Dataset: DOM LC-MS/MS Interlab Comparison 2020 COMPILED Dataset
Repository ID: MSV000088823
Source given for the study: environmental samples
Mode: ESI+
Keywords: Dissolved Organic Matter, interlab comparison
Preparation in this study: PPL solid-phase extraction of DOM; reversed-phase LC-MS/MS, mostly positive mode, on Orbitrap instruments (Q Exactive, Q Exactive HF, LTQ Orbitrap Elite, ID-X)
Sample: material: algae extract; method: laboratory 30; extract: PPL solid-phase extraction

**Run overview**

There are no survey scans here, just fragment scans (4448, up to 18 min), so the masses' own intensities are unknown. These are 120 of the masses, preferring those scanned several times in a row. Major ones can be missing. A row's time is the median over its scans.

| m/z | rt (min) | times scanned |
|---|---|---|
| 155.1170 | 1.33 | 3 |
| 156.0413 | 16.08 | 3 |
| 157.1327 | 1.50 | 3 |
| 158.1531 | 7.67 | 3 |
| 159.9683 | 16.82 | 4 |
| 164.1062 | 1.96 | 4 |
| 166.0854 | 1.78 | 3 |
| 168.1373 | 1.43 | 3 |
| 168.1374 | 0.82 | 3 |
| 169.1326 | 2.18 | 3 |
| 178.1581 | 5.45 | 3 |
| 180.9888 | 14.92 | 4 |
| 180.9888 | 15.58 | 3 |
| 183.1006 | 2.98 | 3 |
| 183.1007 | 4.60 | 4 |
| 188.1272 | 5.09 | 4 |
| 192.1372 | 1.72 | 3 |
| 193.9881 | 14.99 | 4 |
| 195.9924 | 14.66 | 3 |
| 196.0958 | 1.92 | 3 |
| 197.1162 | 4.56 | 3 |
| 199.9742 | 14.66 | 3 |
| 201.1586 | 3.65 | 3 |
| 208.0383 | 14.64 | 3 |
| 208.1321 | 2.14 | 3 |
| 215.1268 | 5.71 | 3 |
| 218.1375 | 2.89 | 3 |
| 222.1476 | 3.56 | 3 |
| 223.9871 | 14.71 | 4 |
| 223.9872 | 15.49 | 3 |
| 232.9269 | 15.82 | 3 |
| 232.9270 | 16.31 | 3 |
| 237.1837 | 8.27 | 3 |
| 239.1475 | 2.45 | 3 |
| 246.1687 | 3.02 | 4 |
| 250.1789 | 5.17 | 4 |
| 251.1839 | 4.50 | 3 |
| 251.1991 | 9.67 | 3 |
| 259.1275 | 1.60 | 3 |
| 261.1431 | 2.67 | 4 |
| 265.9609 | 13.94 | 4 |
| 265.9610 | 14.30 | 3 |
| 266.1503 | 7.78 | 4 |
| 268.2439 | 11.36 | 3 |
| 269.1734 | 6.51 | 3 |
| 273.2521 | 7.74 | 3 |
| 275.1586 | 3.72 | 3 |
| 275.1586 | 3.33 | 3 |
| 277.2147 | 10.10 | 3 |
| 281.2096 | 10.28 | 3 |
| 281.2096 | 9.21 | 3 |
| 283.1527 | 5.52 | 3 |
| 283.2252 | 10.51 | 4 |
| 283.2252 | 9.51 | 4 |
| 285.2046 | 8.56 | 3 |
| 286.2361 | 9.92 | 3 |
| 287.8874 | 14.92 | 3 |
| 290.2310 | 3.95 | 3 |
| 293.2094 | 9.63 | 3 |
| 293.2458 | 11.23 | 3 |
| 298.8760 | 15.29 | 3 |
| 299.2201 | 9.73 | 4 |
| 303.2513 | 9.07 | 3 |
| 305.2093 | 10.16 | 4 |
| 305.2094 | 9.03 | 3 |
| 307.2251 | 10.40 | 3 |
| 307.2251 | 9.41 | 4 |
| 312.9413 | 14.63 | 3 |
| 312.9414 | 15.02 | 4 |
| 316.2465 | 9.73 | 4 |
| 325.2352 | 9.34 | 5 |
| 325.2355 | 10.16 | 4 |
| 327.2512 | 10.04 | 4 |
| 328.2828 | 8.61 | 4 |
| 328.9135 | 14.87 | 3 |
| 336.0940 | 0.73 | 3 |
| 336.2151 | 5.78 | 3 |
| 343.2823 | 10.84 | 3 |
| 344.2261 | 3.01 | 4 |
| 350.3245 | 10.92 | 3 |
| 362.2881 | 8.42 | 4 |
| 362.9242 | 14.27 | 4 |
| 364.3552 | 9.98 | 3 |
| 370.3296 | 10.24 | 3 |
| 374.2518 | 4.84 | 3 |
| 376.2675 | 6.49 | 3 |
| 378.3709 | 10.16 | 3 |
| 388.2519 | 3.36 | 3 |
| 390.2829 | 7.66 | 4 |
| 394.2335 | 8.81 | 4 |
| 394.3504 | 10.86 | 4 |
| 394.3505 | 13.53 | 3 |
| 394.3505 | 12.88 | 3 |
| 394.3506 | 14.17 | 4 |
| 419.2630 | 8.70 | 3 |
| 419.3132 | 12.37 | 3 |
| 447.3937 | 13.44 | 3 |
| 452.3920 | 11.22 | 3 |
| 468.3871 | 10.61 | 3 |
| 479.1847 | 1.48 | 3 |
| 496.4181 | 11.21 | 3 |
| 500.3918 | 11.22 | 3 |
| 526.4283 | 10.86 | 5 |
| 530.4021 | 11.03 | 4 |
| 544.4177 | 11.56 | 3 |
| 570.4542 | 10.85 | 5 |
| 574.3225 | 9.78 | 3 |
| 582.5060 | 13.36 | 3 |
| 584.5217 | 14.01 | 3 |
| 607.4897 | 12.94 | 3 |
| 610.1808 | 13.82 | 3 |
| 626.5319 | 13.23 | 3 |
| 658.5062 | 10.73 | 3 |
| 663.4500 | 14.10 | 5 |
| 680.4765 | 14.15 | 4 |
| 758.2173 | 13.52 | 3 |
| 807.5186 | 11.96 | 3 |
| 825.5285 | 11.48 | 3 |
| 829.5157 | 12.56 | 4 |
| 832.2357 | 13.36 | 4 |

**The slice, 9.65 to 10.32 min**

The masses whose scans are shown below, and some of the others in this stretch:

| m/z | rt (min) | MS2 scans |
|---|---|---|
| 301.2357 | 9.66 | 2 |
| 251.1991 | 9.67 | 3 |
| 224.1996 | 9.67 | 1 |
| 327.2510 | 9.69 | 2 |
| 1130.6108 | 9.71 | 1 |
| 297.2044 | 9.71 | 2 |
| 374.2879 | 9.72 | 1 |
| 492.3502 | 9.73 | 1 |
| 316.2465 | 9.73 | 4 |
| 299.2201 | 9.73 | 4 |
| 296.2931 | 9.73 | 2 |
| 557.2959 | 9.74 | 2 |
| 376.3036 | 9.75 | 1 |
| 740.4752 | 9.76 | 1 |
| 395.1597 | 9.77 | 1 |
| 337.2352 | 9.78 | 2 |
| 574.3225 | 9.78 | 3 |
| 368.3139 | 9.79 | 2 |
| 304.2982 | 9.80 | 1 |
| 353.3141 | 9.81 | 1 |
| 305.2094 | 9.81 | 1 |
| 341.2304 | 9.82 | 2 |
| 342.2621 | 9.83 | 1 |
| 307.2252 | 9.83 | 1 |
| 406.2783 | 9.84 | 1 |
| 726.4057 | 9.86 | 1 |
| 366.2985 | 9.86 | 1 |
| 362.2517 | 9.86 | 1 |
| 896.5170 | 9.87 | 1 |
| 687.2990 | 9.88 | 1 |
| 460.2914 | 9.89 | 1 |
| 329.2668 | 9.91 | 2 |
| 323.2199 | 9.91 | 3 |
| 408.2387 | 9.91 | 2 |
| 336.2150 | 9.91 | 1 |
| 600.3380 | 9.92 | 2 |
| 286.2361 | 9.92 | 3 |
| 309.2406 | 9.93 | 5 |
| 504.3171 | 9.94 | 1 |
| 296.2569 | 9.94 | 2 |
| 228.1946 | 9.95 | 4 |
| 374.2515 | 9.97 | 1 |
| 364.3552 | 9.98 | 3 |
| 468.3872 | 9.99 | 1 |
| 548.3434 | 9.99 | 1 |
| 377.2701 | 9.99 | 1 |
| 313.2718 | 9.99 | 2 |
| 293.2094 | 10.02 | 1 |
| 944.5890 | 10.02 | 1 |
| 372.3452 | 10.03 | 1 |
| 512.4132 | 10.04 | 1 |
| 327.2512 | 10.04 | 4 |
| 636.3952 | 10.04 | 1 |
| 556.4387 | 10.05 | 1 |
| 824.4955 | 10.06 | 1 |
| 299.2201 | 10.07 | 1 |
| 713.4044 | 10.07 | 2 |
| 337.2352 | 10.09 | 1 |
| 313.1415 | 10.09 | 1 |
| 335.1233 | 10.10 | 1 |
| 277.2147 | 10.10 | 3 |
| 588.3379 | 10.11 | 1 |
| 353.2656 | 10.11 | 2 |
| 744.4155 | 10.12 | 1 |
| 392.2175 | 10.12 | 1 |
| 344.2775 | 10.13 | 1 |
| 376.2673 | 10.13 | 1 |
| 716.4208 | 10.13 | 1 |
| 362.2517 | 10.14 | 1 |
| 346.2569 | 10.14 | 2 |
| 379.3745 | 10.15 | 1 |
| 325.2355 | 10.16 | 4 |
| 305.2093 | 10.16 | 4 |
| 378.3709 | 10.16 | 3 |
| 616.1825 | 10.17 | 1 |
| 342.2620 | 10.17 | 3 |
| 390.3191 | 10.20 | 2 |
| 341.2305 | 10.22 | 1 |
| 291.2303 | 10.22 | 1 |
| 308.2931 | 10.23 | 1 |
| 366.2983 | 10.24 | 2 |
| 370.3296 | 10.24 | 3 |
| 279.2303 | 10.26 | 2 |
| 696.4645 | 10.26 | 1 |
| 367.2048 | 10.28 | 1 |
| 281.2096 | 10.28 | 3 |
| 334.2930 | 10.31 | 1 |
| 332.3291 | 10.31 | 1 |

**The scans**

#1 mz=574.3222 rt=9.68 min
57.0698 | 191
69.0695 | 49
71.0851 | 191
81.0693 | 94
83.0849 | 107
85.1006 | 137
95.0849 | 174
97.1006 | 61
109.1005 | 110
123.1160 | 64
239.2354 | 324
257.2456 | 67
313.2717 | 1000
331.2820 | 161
Tentatively the lipid SQMG 16:0 (C25H48O11S, [M+NH4]+). (p = 0.68).
Assigned peaks: 57.0698 C4H9+; 69.0695 C5H9+; 71.0851 C5H11+; 81.0693 C6H9+; 83.0849 C6H11+; 85.1006 C6H13+; 95.0849 C7H11+; 97.1006 C7H13+; 109.1005 C8H13+; 123.1160 C9H15+; 239.2354 C16H31O+; 257.2456 C16H33O2+; 313.2717 C19H37O3+; 331.2820 C19H39O4+

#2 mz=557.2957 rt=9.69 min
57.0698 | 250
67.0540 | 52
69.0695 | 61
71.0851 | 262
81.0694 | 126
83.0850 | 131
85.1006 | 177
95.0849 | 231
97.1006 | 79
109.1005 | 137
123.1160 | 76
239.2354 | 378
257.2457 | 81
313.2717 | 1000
Comes out with scan 1, and the two masses fit one molecule, C25H48O11S, as [M+NH4]+ there and [M+H]+ here. Probably SQMG 16:0, C25H48O11S, as [M+H]+. (p = 0.73).
Assigned peaks: 57.0698 C4H9+; 67.0540 C5H7+; 69.0695 C5H9+; 71.0851 C5H11+; 81.0694 C6H9+; 83.0850 C6H11+; 85.1006 C6H13+; 95.0849 C7H11+; 97.1006 C7H13+; 109.1005 C8H13+; 123.1160 C9H15+; 239.2354 C16H31O+; 257.2457 C16H33O2+; 313.2717 C19H37O3+

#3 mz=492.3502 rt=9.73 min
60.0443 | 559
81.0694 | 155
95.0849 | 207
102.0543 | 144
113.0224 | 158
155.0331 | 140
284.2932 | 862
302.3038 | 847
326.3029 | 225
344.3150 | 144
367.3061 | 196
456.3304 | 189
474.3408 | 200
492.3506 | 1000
C25H50NO8+; most likely C25H49NO8 as [M+H]+. No structure assigned. (p = 0.84).
Assigned peaks: 60.0443 C2H6NO+; 81.0694 C6H9+; 95.0849 C7H11+; 102.0543 C4H8NO2+; 113.0224 C5H5O3+; 155.0331 C7H7O4+; 284.2932 C18H38NO+; 302.3038 C18H40NO2+ loss of C7H10O6; 326.3029 C20H40NO2+ loss of C5H10O6; 456.3304 C25H46NO6+ loss of 2 H2O; 474.3408 C25H48NO7+ loss of H2O; 492.3506 C25H50NO8+ precursor

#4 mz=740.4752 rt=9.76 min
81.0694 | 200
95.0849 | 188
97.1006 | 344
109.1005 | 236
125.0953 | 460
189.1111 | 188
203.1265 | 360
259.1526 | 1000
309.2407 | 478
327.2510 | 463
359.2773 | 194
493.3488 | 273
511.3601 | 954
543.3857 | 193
Small ions: 125.0953 C8H13O+, 109.1005 C8H13+, 97.1006 C7H13+, 95.0849 C7H11+, 81.0694 C6H9+. Ranked ion formulas (unconfirmed): C40H72NO7P2+ 0.32.

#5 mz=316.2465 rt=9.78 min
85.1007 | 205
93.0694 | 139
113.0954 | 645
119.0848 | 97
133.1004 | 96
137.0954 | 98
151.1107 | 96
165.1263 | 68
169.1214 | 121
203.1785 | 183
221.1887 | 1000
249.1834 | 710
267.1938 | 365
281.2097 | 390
Composition C17H34NO4+; not identified further. (p = 1.00).
Assigned peaks: 85.1007 C6H13+; 93.0694 C7H9+; 113.0954 C7H13O+; 119.0848 C9H11+; 133.1004 C10H13+; 137.0954 C9H13O+; 151.1107 C10H15O+; 165.1263 C11H17O+; 169.1214 C10H17O2+ loss of C7H17NO2; 203.1785 C15H23+; 221.1887 C15H25O+; 249.1834 C16H25O2+; 267.1938 C16H27O3+; 281.2097 C17H29O3+ loss of H2O + NH3

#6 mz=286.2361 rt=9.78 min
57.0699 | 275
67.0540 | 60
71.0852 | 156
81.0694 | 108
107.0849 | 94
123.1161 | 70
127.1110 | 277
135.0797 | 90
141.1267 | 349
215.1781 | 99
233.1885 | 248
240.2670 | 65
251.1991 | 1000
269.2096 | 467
Composition C16H32NO3+; not identified further. (p = 1.00).
Assigned peaks: 57.0699 C4H9+; 67.0540 C5H7+; 71.0852 C5H11+; 81.0694 C6H9+; 107.0849 C8H11+; 123.1161 C9H15+ loss of C7H17NO3; 127.1110 C8H15O+ loss of C8H17NO2; 135.0797 C9H11O+; 141.1267 C9H17O+ loss of C7H15NO2; 215.1781 C16H23+; 233.1885 C16H25O+ loss of 2 H2O + NH3; 251.1991 C16H27O2+ loss of H2O + NH3; 269.2096 C16H29O3+ loss of NH3

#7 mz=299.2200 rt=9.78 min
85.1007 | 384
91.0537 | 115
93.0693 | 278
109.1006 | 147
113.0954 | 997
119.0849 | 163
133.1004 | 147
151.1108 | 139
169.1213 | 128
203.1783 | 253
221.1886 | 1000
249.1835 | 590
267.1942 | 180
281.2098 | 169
C17H31O4+; most likely C17H30O4 as [M+H]+. No structure assigned. (p = 0.96).
Assigned peaks: 85.1007 C6H13+; 91.0537 C7H7+; 93.0693 C7H9+; 109.1006 C8H13+ loss of C9H18O4; 113.0954 C7H13O+ loss of C10H18O3; 119.0849 C9H11+; 133.1004 C10H13+; 151.1108 C10H15O+ loss of C7H16O3; 169.1213 C10H17O2+ loss of C7H14O2; 203.1783 C15H23+; 221.1886 C15H25O+ loss of C2H6O3; 249.1835 C16H25O2+; 267.1942 C16H27O3+ loss of CH4O; 281.2098 C17H29O3+ loss of H2O

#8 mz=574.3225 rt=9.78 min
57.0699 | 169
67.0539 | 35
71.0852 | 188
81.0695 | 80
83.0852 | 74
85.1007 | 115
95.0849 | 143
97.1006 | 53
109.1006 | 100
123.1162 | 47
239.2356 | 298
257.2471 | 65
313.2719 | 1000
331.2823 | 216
Appears at about the same time as scan 2, and together they fit one molecule, C25H48O11S, as [M+H]+ there and [M+NH4]+ here. Tentatively the lipid SQMG 16:0 (C25H48O11S, [M+NH4]+). (p = 0.59).
Assigned peaks: 57.0699 C4H9+; 71.0852 C5H11+; 81.0695 C6H9+; 83.0852 C6H11+; 85.1007 C6H13+; 95.0849 C7H11+; 97.1006 C7H13+; 109.1006 C8H13+; 123.1162 C9H15+; 239.2356 C16H31O+; 313.2719 C19H37O3+; 331.2823 C19H39O4+

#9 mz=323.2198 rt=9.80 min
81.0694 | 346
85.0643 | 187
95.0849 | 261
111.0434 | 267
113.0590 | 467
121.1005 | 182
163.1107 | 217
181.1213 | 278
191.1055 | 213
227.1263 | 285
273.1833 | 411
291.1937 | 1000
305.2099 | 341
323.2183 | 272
Composition C19H31O4+; not identified further. (p = 1.00).
Assigned peaks: 81.0694 C6H9+; 85.0643 C5H9O+; 95.0849 C7H11+; 111.0434 C6H7O2+; 113.0590 C6H9O2+; 121.1005 C9H13+; 163.1107 C11H15O+ loss of C8H16O3; 181.1213 C11H17O2+ loss of C8H14O2; 191.1055 C12H15O2+ loss of C7H16O2; 227.1263 C12H19O4+ loss of C7H12; 273.1833 C18H25O2+; 291.1937 C18H27O3+ loss of CH4O; 305.2099 C19H29O3+ loss of H2O; 323.2183 C19H31O4+ precursor

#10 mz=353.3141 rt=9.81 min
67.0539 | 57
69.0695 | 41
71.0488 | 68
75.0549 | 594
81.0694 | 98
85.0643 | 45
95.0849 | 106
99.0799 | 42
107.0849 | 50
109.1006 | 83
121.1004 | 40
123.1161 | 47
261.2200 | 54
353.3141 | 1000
Composition C21H41N2O2+; not identified further. (p = 0.90).
Assigned peaks: 67.0539 C5H7+; 69.0695 C5H9+; 71.0488 C4H7O+; 75.0549 C2H7N2O+; 81.0694 C6H9+; 85.0643 C5H9O+; 95.0849 C7H11+; 99.0799 C6H11O+; 107.0849 C8H11+; 109.1006 C8H13+; 121.1004 C9H13+; 123.1161 C9H15+; 261.2200 C18H29O+; 353.3141 C21H41N2O2+ precursor

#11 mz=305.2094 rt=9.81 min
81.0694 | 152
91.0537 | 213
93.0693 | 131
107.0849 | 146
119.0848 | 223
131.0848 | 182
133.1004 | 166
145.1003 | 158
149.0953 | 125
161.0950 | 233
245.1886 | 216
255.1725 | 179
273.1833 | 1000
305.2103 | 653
Composition C19H29O3+; not identified further. (p = 1.00).
Candidates for C19H28O3 [M+H]+, with the chance of each: CCC=CC=C1C(=O)C=CC1CCCCCCCC(=O)OC: 21%; none of these: 79%
Assigned peaks: 81.0694 C6H9+; 91.0537 C7H7+; 93.0693 C7H9+; 107.0849 C8H11+ loss of C11H18O3; 119.0848 C9H11+ loss of C10H18O3; 131.0848 C10H11+ loss of C9H18O3; 133.1004 C10H13+ loss of C9H16O3; 145.1003 C11H13+ loss of C8H16O3; 149.0953 C10H13O+ loss of C9H16O2; 161.0950 C11H13O+ loss of C8H16O2; 245.1886 C17H25O+ loss of C2H4O2; 255.1725 C18H23O+; 273.1833 C18H25O2+ loss of CH4O; 305.2103 C19H29O3+ precursor

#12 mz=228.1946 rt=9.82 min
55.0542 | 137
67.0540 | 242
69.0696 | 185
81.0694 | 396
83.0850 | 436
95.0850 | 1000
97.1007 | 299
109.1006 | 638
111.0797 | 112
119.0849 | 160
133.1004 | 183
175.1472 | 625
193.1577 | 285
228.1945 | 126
Composition C13H26NO2+; not identified further. (p = 1.00).
Assigned peaks: 55.0542 C4H7+ loss of C9H19NO2; 67.0540 C5H7+ loss of C8H19NO2; 69.0696 C5H9+ loss of C8H17NO2; 81.0694 C6H9+ loss of C7H17NO2; 83.0850 C6H11+ loss of C7H15NO2; 95.0850 C7H11+ loss of C6H15NO2; 97.1007 C7H13+ loss of C6H13NO2; 109.1006 C8H13+ loss of C5H13NO2; 111.0797 C7H11O+ loss of C6H15NO; 119.0849 C9H11+; 133.1004 C10H13+; 175.1472 C13H19+ loss of 2 H2O + NH3; 193.1577 C13H21O+ loss of H2O + NH3; 228.1945 C13H26NO2+ precursor

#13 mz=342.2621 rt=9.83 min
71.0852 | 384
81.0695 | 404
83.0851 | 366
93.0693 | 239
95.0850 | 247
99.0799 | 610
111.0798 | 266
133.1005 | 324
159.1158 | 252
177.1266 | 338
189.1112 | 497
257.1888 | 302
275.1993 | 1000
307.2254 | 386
Composition C19H36NO4+; not identified further. (p = 1.00).
Assigned peaks: 71.0852 C5H11+; 81.0695 C6H9+; 83.0851 C6H11+; 93.0693 C7H9+; 95.0850 C7H11+; 99.0799 C6H11O+; 111.0798 C7H11O+; 133.1005 C10H13+; 159.1158 C12H15+; 177.1266 C12H17O+; 189.1112 C9H17O4+ loss of C10H19N; 257.1888 C18H25O+; 275.1993 C18H27O2+; 307.2254 C19H31O3+ loss of H2O + NH3

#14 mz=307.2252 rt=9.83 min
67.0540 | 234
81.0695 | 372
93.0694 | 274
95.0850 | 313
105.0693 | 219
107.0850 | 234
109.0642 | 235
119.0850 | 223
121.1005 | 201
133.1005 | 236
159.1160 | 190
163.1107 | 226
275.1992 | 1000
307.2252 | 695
Composition C19H31O3+; not identified further. (p = 1.00).
Assigned peaks: 67.0540 C5H7+; 81.0695 C6H9+; 93.0694 C7H9+; 95.0850 C7H11+; 105.0693 C8H9+; 107.0850 C8H11+; 109.0642 C7H9O+ loss of C12H22O2; 119.0850 C9H11+ loss of C10H20O3; 121.1005 C9H13+ loss of C10H18O3; 133.1005 C10H13+ loss of C9H18O3; 159.1160 C12H15+ loss of C7H16O3; 163.1107 C11H15O+ loss of C8H16O2; 275.1992 C18H27O2+ loss of CH4O; 307.2252 C19H31O3+ precursor

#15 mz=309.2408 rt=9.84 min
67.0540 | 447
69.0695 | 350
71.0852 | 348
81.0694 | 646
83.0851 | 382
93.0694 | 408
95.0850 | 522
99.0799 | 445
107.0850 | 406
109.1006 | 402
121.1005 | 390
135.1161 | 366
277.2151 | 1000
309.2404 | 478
Tentatively the lipid FA 18:3;O methyl ester (C19H32O3, [M+H]+). (p = 0.63).
Assigned peaks: 67.0540 C5H7+; 69.0695 C5H9+; 71.0852 C5H11+; 81.0694 C6H9+; 83.0851 C6H11+; 93.0694 C7H9+; 95.0850 C7H11+; 99.0799 C6H11O+; 107.0850 C8H11+; 109.1006 C8H13+; 121.1005 C9H13+ loss of C10H20O3; 135.1161 C10H15+ loss of C9H18O3; 277.2151 C18H29O2+ loss of CH4O; 309.2404 C19H33O3+ precursor

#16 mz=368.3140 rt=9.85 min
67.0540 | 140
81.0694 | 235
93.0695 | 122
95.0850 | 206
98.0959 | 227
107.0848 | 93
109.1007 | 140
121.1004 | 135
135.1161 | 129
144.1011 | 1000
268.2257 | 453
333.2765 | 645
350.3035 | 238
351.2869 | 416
Composition C22H42NO3+; not identified further. (p = 0.99).
Assigned peaks: 67.0540 C5H7+; 81.0694 C6H9+; 93.0695 C7H9+; 95.0850 C7H11+; 107.0848 C8H11+; 109.1007 C8H13+; 121.1004 C9H13+; 135.1161 C10H15+; 268.2257 C16H30NO2+ loss of C6H12O; 333.2765 C22H37O2+ loss of H2O + NH3; 350.3035 C22H40NO2+ loss of H2O; 351.2869 C22H39O3+ loss of NH3

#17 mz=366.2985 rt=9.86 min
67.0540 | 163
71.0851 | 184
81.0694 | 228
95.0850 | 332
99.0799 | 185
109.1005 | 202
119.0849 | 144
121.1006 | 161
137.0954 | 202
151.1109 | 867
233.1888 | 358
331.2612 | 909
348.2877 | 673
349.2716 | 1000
Composition C22H40NO3+; not identified further. (p = 0.99).
Assigned peaks: 67.0540 C5H7+; 71.0851 C5H11+; 81.0694 C6H9+; 95.0850 C7H11+; 99.0799 C6H11O+; 109.1005 C8H13+; 119.0849 C9H11+; 121.1006 C9H13+; 137.0954 C9H13O+; 151.1109 C10H15O+; 233.1888 C16H25O+ loss of C6H15NO2; 331.2612 C22H35O2+ loss of H2O + NH3; 348.2877 C22H38NO2+ loss of H2O; 349.2716 C22H37O3+ loss of NH3

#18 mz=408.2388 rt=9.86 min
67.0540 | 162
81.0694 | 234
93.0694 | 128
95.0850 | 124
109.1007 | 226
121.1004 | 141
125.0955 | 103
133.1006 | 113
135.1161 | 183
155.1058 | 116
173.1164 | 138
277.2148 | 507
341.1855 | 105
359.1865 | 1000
C19H38NO6S+; most likely C19H34O6S as [M+NH4]+. No structure assigned. (p = 0.77).
Assigned peaks: 67.0540 C5H7+; 81.0694 C6H9+; 93.0694 C7H9+; 95.0850 C7H11+; 109.1007 C8H13+; 121.1004 C9H13+; 125.0955 C8H13O+; 133.1006 C10H13+; 135.1161 C10H15+; 155.1058 C9H15O2+; 173.1164 C9H17O3+; 277.2148 C18H29O2+; 359.1865 C18H31O5S+

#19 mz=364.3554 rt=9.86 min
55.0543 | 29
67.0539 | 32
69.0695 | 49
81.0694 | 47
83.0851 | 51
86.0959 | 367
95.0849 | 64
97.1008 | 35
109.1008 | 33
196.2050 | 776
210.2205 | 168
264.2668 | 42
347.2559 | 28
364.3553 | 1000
Best ion formula, uncertain: C24H46NO+. (p = 0.84).
Assigned peaks: 67.0539 C5H7+; 69.0695 C5H9+; 81.0694 C6H9+; 83.0851 C6H11+; 86.0959 C5H12N+; 95.0849 C7H11+; 97.1008 C7H13+; 109.1008 C8H13+; 196.2050 C13H26N+ loss of C11H20O; 210.2205 C14H28N+ loss of C10H18O; 264.2668 C18H34N+ loss of C6H12O; 364.3553 C24H46NO+ precursor

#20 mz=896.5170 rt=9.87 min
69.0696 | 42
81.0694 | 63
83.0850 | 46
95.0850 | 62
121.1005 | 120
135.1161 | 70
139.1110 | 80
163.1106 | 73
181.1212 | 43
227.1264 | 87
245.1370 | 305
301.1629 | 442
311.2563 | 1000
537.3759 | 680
Small ions: 163.1106 C11H15O+, 139.1110 C9H15O+, 135.1161 C10H15+, 121.1005 C9H13+, 95.0850 C7H11+, 81.0694 C6H9+.

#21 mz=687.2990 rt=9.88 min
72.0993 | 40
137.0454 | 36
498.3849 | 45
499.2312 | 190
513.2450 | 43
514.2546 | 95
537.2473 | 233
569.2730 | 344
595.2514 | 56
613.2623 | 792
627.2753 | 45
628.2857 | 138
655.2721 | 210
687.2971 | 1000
Best ion formula, uncertain: C37H43N4O9+. (p = 0.51).
Assigned peaks: 137.0454 C5H5N4O+; 513.2450 C29H37O8+ loss of C8H6N4O; 537.2473 C32H33N4O4+ loss of C5H10O5; 569.2730 C33H37N4O5+ loss of C4H6O4; 595.2514 C34H35N4O6+ loss of C3H8O3; 613.2623 C34H37N4O7+ loss of C3H6O2; 655.2721 C36H39N4O8+ loss of CH4O; 687.2971 C37H43N4O9+ precursor

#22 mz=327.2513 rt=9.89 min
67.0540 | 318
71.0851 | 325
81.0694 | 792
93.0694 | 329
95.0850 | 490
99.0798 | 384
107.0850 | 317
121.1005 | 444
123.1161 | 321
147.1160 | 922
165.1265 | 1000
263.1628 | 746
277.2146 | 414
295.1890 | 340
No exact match. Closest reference: FA 18:1;O methyl ester ([M+H-H2O]+ 295.2632), shifted by +31.9898 (+O2). That gives C19H35O4+. Treat the relationship as a lead only.
Assigned peaks: 67.0540 C5H7+; 71.0851 C5H11+; 81.0694 C6H9+; 93.0694 C7H9+; 95.0850 C7H11+; 107.0850 C8H11+; 121.1005 C9H13+; 123.1161 C9H15+; 147.1160 C11H15+; 165.1265 C11H17O+ loss of C8H18O3; 277.2146 C18H29O2+

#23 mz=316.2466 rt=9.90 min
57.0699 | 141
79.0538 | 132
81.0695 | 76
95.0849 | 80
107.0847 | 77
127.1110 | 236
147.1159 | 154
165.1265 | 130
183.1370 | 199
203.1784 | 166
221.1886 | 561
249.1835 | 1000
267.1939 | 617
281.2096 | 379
Comes out with scan 7, and together they fit one molecule, C17H30O4, as [M+H]+ there and [M+NH4]+ here. The ion is then C17H34NO4+.
Assigned peaks: 57.0699 C4H9+; 79.0538 C6H7+; 81.0695 C6H9+; 95.0849 C7H11+; 107.0847 C8H11+; 127.1110 C8H15O+ loss of C9H19NO3; 147.1159 C11H15+; 165.1265 C11H17O+; 183.1370 C11H19O2+ loss of C6H15NO2; 203.1784 C15H23+; 221.1886 C15H25O+; 249.1835 C16H25O2+; 267.1939 C16H27O3+; 281.2096 C17H29O3+ loss of H2O + NH3

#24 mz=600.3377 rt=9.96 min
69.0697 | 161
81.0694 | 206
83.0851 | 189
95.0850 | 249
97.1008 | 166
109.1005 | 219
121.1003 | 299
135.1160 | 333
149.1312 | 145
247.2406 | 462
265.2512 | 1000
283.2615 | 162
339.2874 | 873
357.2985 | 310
Tentatively the lipid SQMG 18:1 (C27H50O11S, [M+NH4]+). (p = 0.57).
Assigned peaks: 69.0697 C5H9+; 81.0694 C6H9+; 83.0851 C6H11+; 95.0850 C7H11+; 97.1008 C7H13+; 109.1005 C8H13+; 121.1003 C9H13+; 135.1160 C10H15+; 149.1312 C11H17+; 247.2406 C18H31+; 265.2512 C18H33O+; 283.2615 C18H35O2+; 339.2874 C21H39O3+; 357.2985 C21H41O4+

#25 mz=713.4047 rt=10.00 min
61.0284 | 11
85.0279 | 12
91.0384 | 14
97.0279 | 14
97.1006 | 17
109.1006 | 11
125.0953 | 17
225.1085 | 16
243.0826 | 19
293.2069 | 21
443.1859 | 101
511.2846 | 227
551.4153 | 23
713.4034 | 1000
C35H62NaO13+; most likely C35H62O13 as [M+Na]+. No structure assigned. (p = 0.81).
Assigned peaks: 61.0284 C2H5O2+; 85.0279 C4H5O2+; 91.0384 C3H7O3+; 97.0279 C5H5O2+; 97.1006 C7H13+; 109.1006 C8H13+; 125.0953 C8H13O+; 225.1085 C10H18NaO4+; 243.0826 C9H16NaO6+; 293.2069 C16H30NaO3+; 443.1859 C19H32NaO10+; 511.2846 C25H44NaO9+; 713.4034 C35H62NaO13+ precursor

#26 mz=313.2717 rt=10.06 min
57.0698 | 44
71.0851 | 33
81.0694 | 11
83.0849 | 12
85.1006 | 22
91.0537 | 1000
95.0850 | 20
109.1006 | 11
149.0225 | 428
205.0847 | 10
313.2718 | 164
Tentatively the lipid MG 16:0 (C19H38O4, [M+H-H2O]+). (p = 0.68).
Assigned peaks: 57.0698 C4H9+; 91.0537 C7H7+; 313.2718 C19H37O3+ precursor

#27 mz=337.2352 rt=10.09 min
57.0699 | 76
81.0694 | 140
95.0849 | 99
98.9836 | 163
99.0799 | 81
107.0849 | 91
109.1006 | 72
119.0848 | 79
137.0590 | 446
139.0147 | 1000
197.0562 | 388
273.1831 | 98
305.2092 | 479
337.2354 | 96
C20H33O4+; most likely C20H32O4 as [M+H]+. No structure assigned. Some main peaks are unassigned, so the spectrum may be mixed.

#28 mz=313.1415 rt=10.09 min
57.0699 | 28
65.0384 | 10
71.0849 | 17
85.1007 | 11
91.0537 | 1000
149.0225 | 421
Likely Benzyl butyl phthalate, CCCCOC(=O)c1ccccc1C(=O)OCc1ccccc1 or a close isomer (C19H20O4, [M+H]+). (p = 0.86).
Assigned peaks: 91.0537 C7H7+; 149.0225 C8H5O3+ loss of C11H16O

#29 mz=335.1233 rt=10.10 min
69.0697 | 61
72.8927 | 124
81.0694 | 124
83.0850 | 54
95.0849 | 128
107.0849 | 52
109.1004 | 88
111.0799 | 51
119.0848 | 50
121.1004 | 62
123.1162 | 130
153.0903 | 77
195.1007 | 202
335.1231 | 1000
Comes out with scan 28, and together they fit one molecule, C19H20O4, as [M+H]+ there and [M+Na]+ here. That would make the ion C19H20NaO4+.
Assigned peaks: 69.0697 C5H9+; 81.0694 C6H9+; 83.0850 C6H11+; 95.0849 C7H11+; 107.0849 C8H11+; 109.1004 C8H13+; 111.0799 C7H11O+; 119.0848 C9H11+; 121.1004 C9H13+; 123.1162 C9H15+; 153.0903 C9H13O2+ loss of C10H7NaO2; 195.1007 C11H15O3+ loss of C8H5NaO; 335.1231 C19H20NaO4+ precursor

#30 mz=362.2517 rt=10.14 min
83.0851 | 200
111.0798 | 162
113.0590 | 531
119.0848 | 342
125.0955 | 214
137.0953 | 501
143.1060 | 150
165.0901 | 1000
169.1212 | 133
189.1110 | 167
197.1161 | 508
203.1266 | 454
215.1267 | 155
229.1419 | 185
C18H36NO6+; most likely C18H32O6 as [M+NH4]+. No structure assigned. (p = 0.83).
Assigned peaks: 83.0851 C6H11+; 111.0798 C7H11O+; 113.0590 C6H9O2+; 119.0848 C9H11+; 125.0955 C8H13O+; 137.0953 C9H13O+; 143.1060 C8H15O2+; 165.0901 C10H13O2+; 169.1212 C10H17O2+ loss of C8H19NO4; 189.1110 C9H17O4+ loss of C9H19NO2; 197.1161 C11H17O3+; 203.1266 C10H19O4+ loss of C8H17NO2; 215.1267 C11H19O4+ loss of C7H17NO2; 229.1419 C12H21O4+ loss of C6H15NO2

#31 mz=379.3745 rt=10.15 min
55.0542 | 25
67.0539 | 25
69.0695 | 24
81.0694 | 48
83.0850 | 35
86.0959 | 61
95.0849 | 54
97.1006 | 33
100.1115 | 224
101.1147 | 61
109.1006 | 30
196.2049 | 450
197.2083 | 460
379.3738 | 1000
Best ion formula, uncertain: C25H48NO+. The selected precursor is its M+1 isotope peak. (p = 0.50)

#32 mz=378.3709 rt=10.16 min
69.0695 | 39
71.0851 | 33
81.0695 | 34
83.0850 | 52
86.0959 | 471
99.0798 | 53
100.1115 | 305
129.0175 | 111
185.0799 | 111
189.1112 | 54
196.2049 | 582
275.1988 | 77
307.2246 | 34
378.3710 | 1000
C25H48NO+; most likely C25H47NO as [M+H]+. No structure assigned. (p = 0.75).
Assigned peaks: 69.0695 C5H9+; 71.0851 C5H11+; 81.0695 C6H9+; 83.0850 C6H11+; 86.0959 C5H12N+; 99.0798 C6H11O+; 100.1115 C6H14N+; 196.2049 C13H26N+ loss of C12H22O; 378.3710 C25H48NO+ precursor

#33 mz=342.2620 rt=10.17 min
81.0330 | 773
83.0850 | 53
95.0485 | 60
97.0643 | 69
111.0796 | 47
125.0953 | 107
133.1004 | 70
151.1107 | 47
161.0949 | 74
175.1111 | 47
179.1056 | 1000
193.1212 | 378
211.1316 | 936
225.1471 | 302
Tentatively the lipid FA 18:3;O2 methyl ester (C19H32O4, [M+NH4]+). (p = 0.68).
Assigned peaks: 81.0330 C5H5O+; 83.0850 C6H11+; 95.0485 C6H7O+; 97.0643 C6H9O+; 111.0796 C7H11O+; 125.0953 C8H13O+; 133.1004 C10H13+; 151.1107 C10H15O+ loss of C9H21NO3; 161.0949 C11H13O+; 175.1111 C12H15O+; 179.1056 C11H15O2+; 211.1316 C12H19O3+ loss of C7H17NO; 225.1471 C13H21O3+ loss of C6H15NO

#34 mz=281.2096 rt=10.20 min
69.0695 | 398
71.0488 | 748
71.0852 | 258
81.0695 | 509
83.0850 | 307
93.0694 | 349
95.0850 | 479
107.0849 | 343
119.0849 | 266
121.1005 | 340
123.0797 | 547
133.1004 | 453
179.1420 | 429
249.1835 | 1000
Composition C17H29O3+; not identified further. (p = 1.00).
Assigned peaks: 69.0695 C5H9+; 71.0488 C4H7O+; 71.0852 C5H11+; 81.0695 C6H9+; 83.0850 C6H11+ loss of C11H18O3; 93.0694 C7H9+ loss of C10H20O3; 95.0850 C7H11+ loss of C10H18O3; 107.0849 C8H11+ loss of C9H18O3; 119.0849 C9H11+ loss of C8H18O3; 121.1005 C9H13+ loss of C8H16O3; 123.0797 C8H11O+ loss of C9H18O2; 133.1004 C10H13+ loss of C7H16O3; 179.1420 C12H19O+ loss of C5H10O2; 249.1835 C16H25O2+ loss of CH4O

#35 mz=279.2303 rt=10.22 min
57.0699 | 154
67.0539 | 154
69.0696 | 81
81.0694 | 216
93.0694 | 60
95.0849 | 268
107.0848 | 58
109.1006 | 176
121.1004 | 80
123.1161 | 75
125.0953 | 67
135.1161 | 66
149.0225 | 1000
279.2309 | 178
Composition C18H31O2+; not identified further. May be an in-source fragment.

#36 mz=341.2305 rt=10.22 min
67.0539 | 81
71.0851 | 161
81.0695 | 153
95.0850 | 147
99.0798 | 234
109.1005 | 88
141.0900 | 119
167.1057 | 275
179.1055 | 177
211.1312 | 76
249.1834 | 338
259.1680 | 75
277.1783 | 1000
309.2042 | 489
C19H33O5+; most likely C19H32O5 as [M+H]+. No structure assigned. (p = 0.88).
Assigned peaks: 67.0539 C5H7+; 71.0851 C5H11+; 81.0695 C6H9+; 95.0850 C7H11+; 99.0798 C6H11O+; 109.1005 C8H13+; 141.0900 C8H13O2+; 167.1057 C10H15O2+ loss of C9H18O3; 179.1055 C11H15O2+ loss of C8H18O3; 211.1312 C12H19O3+ loss of C7H14O2; 249.1834 C16H25O2+ loss of C3H8O3; 259.1680 C17H23O2+; 277.1783 C17H25O3+; 309.2042 C18H29O4+ loss of CH4O

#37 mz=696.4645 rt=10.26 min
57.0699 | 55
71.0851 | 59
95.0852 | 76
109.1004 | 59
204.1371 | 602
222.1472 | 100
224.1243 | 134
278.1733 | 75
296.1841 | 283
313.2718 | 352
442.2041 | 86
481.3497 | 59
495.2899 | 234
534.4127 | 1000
Best ion formula, uncertain: C38H66NO10+. (p = 0.53).
Assigned peaks: 57.0699 C4H9+; 71.0851 C5H11+; 95.0852 C7H11+; 109.1004 C8H13+; 204.1371 C13H18NO+; 222.1472 C13H20NO2+; 278.1733 C16H24NO3+; 296.1841 C16H26NO4+; 313.2718 C19H37O3+; 442.2041 C21H32NO9+; 481.3497 C28H49O6+; 534.4127 C32H56NO5+ loss of C6H10O5

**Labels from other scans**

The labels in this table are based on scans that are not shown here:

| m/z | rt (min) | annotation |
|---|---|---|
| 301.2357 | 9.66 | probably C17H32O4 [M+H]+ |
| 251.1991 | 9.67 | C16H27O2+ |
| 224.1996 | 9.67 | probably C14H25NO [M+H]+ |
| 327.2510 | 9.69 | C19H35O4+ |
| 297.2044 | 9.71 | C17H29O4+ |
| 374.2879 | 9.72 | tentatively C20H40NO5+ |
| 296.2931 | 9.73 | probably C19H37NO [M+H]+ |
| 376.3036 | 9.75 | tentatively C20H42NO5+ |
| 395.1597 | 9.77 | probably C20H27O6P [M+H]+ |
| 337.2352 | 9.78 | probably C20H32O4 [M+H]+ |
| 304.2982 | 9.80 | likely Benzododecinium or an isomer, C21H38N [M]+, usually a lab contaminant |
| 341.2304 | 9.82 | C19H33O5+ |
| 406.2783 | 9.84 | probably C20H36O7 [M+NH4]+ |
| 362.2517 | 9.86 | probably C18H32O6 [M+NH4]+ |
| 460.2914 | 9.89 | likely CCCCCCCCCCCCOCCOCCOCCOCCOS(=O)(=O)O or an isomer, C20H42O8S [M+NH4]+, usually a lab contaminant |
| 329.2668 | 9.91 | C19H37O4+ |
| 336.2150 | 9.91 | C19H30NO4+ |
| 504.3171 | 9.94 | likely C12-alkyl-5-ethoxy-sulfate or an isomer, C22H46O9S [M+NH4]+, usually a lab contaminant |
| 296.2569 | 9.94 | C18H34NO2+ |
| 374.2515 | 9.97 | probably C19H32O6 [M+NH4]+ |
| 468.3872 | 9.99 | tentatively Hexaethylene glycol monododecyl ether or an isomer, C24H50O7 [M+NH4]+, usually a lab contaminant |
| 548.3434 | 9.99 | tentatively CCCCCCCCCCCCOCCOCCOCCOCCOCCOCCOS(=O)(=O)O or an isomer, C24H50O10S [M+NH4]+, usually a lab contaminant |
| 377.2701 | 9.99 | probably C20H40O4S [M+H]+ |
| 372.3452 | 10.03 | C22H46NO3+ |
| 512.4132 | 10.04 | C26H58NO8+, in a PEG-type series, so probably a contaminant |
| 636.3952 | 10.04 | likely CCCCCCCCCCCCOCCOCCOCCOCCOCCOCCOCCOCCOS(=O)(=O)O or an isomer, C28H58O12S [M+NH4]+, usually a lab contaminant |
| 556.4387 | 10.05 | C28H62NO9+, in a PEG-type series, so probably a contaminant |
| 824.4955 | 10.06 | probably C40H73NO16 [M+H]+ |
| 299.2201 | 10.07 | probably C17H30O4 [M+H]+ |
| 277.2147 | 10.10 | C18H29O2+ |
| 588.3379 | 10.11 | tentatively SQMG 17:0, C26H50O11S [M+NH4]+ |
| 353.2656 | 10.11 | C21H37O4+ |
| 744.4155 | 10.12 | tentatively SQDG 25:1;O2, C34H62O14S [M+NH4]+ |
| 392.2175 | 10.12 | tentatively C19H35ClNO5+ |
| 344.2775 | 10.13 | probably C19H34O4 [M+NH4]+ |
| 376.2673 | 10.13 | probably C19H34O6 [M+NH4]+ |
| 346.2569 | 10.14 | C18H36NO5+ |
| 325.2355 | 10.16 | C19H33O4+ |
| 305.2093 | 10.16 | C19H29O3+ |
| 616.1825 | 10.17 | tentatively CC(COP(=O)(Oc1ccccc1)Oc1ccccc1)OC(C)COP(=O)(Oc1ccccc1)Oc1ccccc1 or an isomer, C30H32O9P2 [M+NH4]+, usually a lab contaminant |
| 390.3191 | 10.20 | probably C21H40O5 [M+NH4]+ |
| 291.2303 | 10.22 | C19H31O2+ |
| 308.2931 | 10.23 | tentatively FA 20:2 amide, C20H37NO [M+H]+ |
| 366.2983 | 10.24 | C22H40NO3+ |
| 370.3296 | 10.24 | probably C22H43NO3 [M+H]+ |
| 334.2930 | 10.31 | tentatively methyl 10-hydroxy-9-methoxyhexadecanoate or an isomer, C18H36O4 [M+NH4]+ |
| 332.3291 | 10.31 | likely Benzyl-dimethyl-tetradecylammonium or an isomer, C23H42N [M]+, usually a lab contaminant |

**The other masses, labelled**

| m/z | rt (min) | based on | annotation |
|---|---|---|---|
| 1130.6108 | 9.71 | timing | probably [2M+NH4]+ of the molecule that gives 557.2959 (likely SQMG 16:0) |
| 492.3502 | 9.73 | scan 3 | probably C25H49NO8 [M+H]+ |
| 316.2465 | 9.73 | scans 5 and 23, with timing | probably [M+NH4]+ of the molecule that gives 299.2201 (C17H30O4) |
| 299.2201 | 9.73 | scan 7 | probably C17H30O4 [M+H]+ |
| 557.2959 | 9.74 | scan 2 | likely SQMG 16:0, C25H48O11S [M+H]+ |
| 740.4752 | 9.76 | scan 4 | unknown |
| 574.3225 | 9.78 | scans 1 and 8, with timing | probably [M+NH4]+ of the molecule that gives 557.2959 (likely SQMG 16:0) |
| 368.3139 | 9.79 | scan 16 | C22H42NO3+ |
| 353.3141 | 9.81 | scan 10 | C21H41N2O2+ |
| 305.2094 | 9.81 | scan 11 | C19H29O3+ |
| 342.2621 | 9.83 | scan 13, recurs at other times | C19H36NO4+ (perhaps background, or a peak's tail) |
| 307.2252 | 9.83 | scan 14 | C19H31O3+ |
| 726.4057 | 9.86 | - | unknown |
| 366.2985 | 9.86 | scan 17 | C22H40NO3+ |
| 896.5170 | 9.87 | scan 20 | unknown |
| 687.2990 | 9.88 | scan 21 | tentatively C37H43N4O9+ |
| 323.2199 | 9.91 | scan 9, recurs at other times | C19H31O4+ (perhaps background, or a peak's tail) |
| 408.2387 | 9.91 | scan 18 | probably C19H34O6S [M+NH4]+ |
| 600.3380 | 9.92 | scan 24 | tentatively SQMG 18:1, C27H50O11S [M+NH4]+ |
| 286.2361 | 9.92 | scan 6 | C16H32NO3+ |
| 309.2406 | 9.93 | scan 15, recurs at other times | tentatively FA 18:3;O methyl ester, C19H32O3 [M+H]+ (perhaps background, or a peak's tail) |
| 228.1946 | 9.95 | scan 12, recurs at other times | C13H26NO2+ (perhaps background, or a peak's tail) |
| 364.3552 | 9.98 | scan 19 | tentatively C24H46NO+ |
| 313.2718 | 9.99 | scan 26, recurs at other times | tentatively MG 16:0, C19H38O4 [M+H-H2O]+ (perhaps background, or a peak's tail) |
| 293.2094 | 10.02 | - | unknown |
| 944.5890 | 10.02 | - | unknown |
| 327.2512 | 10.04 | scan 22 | C19H35O4+ |
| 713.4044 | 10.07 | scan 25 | probably C35H62O13 [M+Na]+ |
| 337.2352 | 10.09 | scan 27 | probably C20H32O4 [M+H]+ (the spectrum may be mixed) |
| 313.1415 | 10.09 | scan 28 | likely Benzyl butyl phthalate or an isomer, C19H20O4 [M+H]+, usually a lab contaminant |
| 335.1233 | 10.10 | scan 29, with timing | probably [M+Na]+ of the molecule that gives 313.1415 (likely Benzyl butyl phthalate or an isomer), usually a lab contaminant |
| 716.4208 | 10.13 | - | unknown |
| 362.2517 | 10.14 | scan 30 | probably C18H32O6 [M+NH4]+ |
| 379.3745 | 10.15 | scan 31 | perhaps an isotope peak of C25H48NO+ |
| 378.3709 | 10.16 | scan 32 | probably C25H47NO [M+H]+ |
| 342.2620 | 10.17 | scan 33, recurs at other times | tentatively FA 18:3;O2 methyl ester, C19H32O4 [M+NH4]+ (perhaps background, or a peak's tail) |
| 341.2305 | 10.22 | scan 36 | probably C19H32O5 [M+H]+ |
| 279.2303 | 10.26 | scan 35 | probably C18H31O2+ |
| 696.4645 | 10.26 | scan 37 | tentatively C38H66NO10+ |
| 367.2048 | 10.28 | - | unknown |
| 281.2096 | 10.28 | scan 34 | C17H29O3+ |

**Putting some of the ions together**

- At 9.73 min, 2 masses probably come from one molecule, C17H30O4: 299.2201 [M+H]+ and 316.2465 [M+NH4]+.
- At 9.74 min, 3 masses probably come from one molecule, likely SQMG 16:0 (C25H48O11S): 557.2959 [M+H]+, 574.3225 [M+NH4]+ and 1130.6108 [2M+NH4]+.
- At 10.09 min, 2 masses probably come from one molecule, likely Benzyl butyl phthalate or an isomer (C19H20O4), usually a lab contaminant: 313.1415 [M+H]+ and 335.1233 [M+Na]+.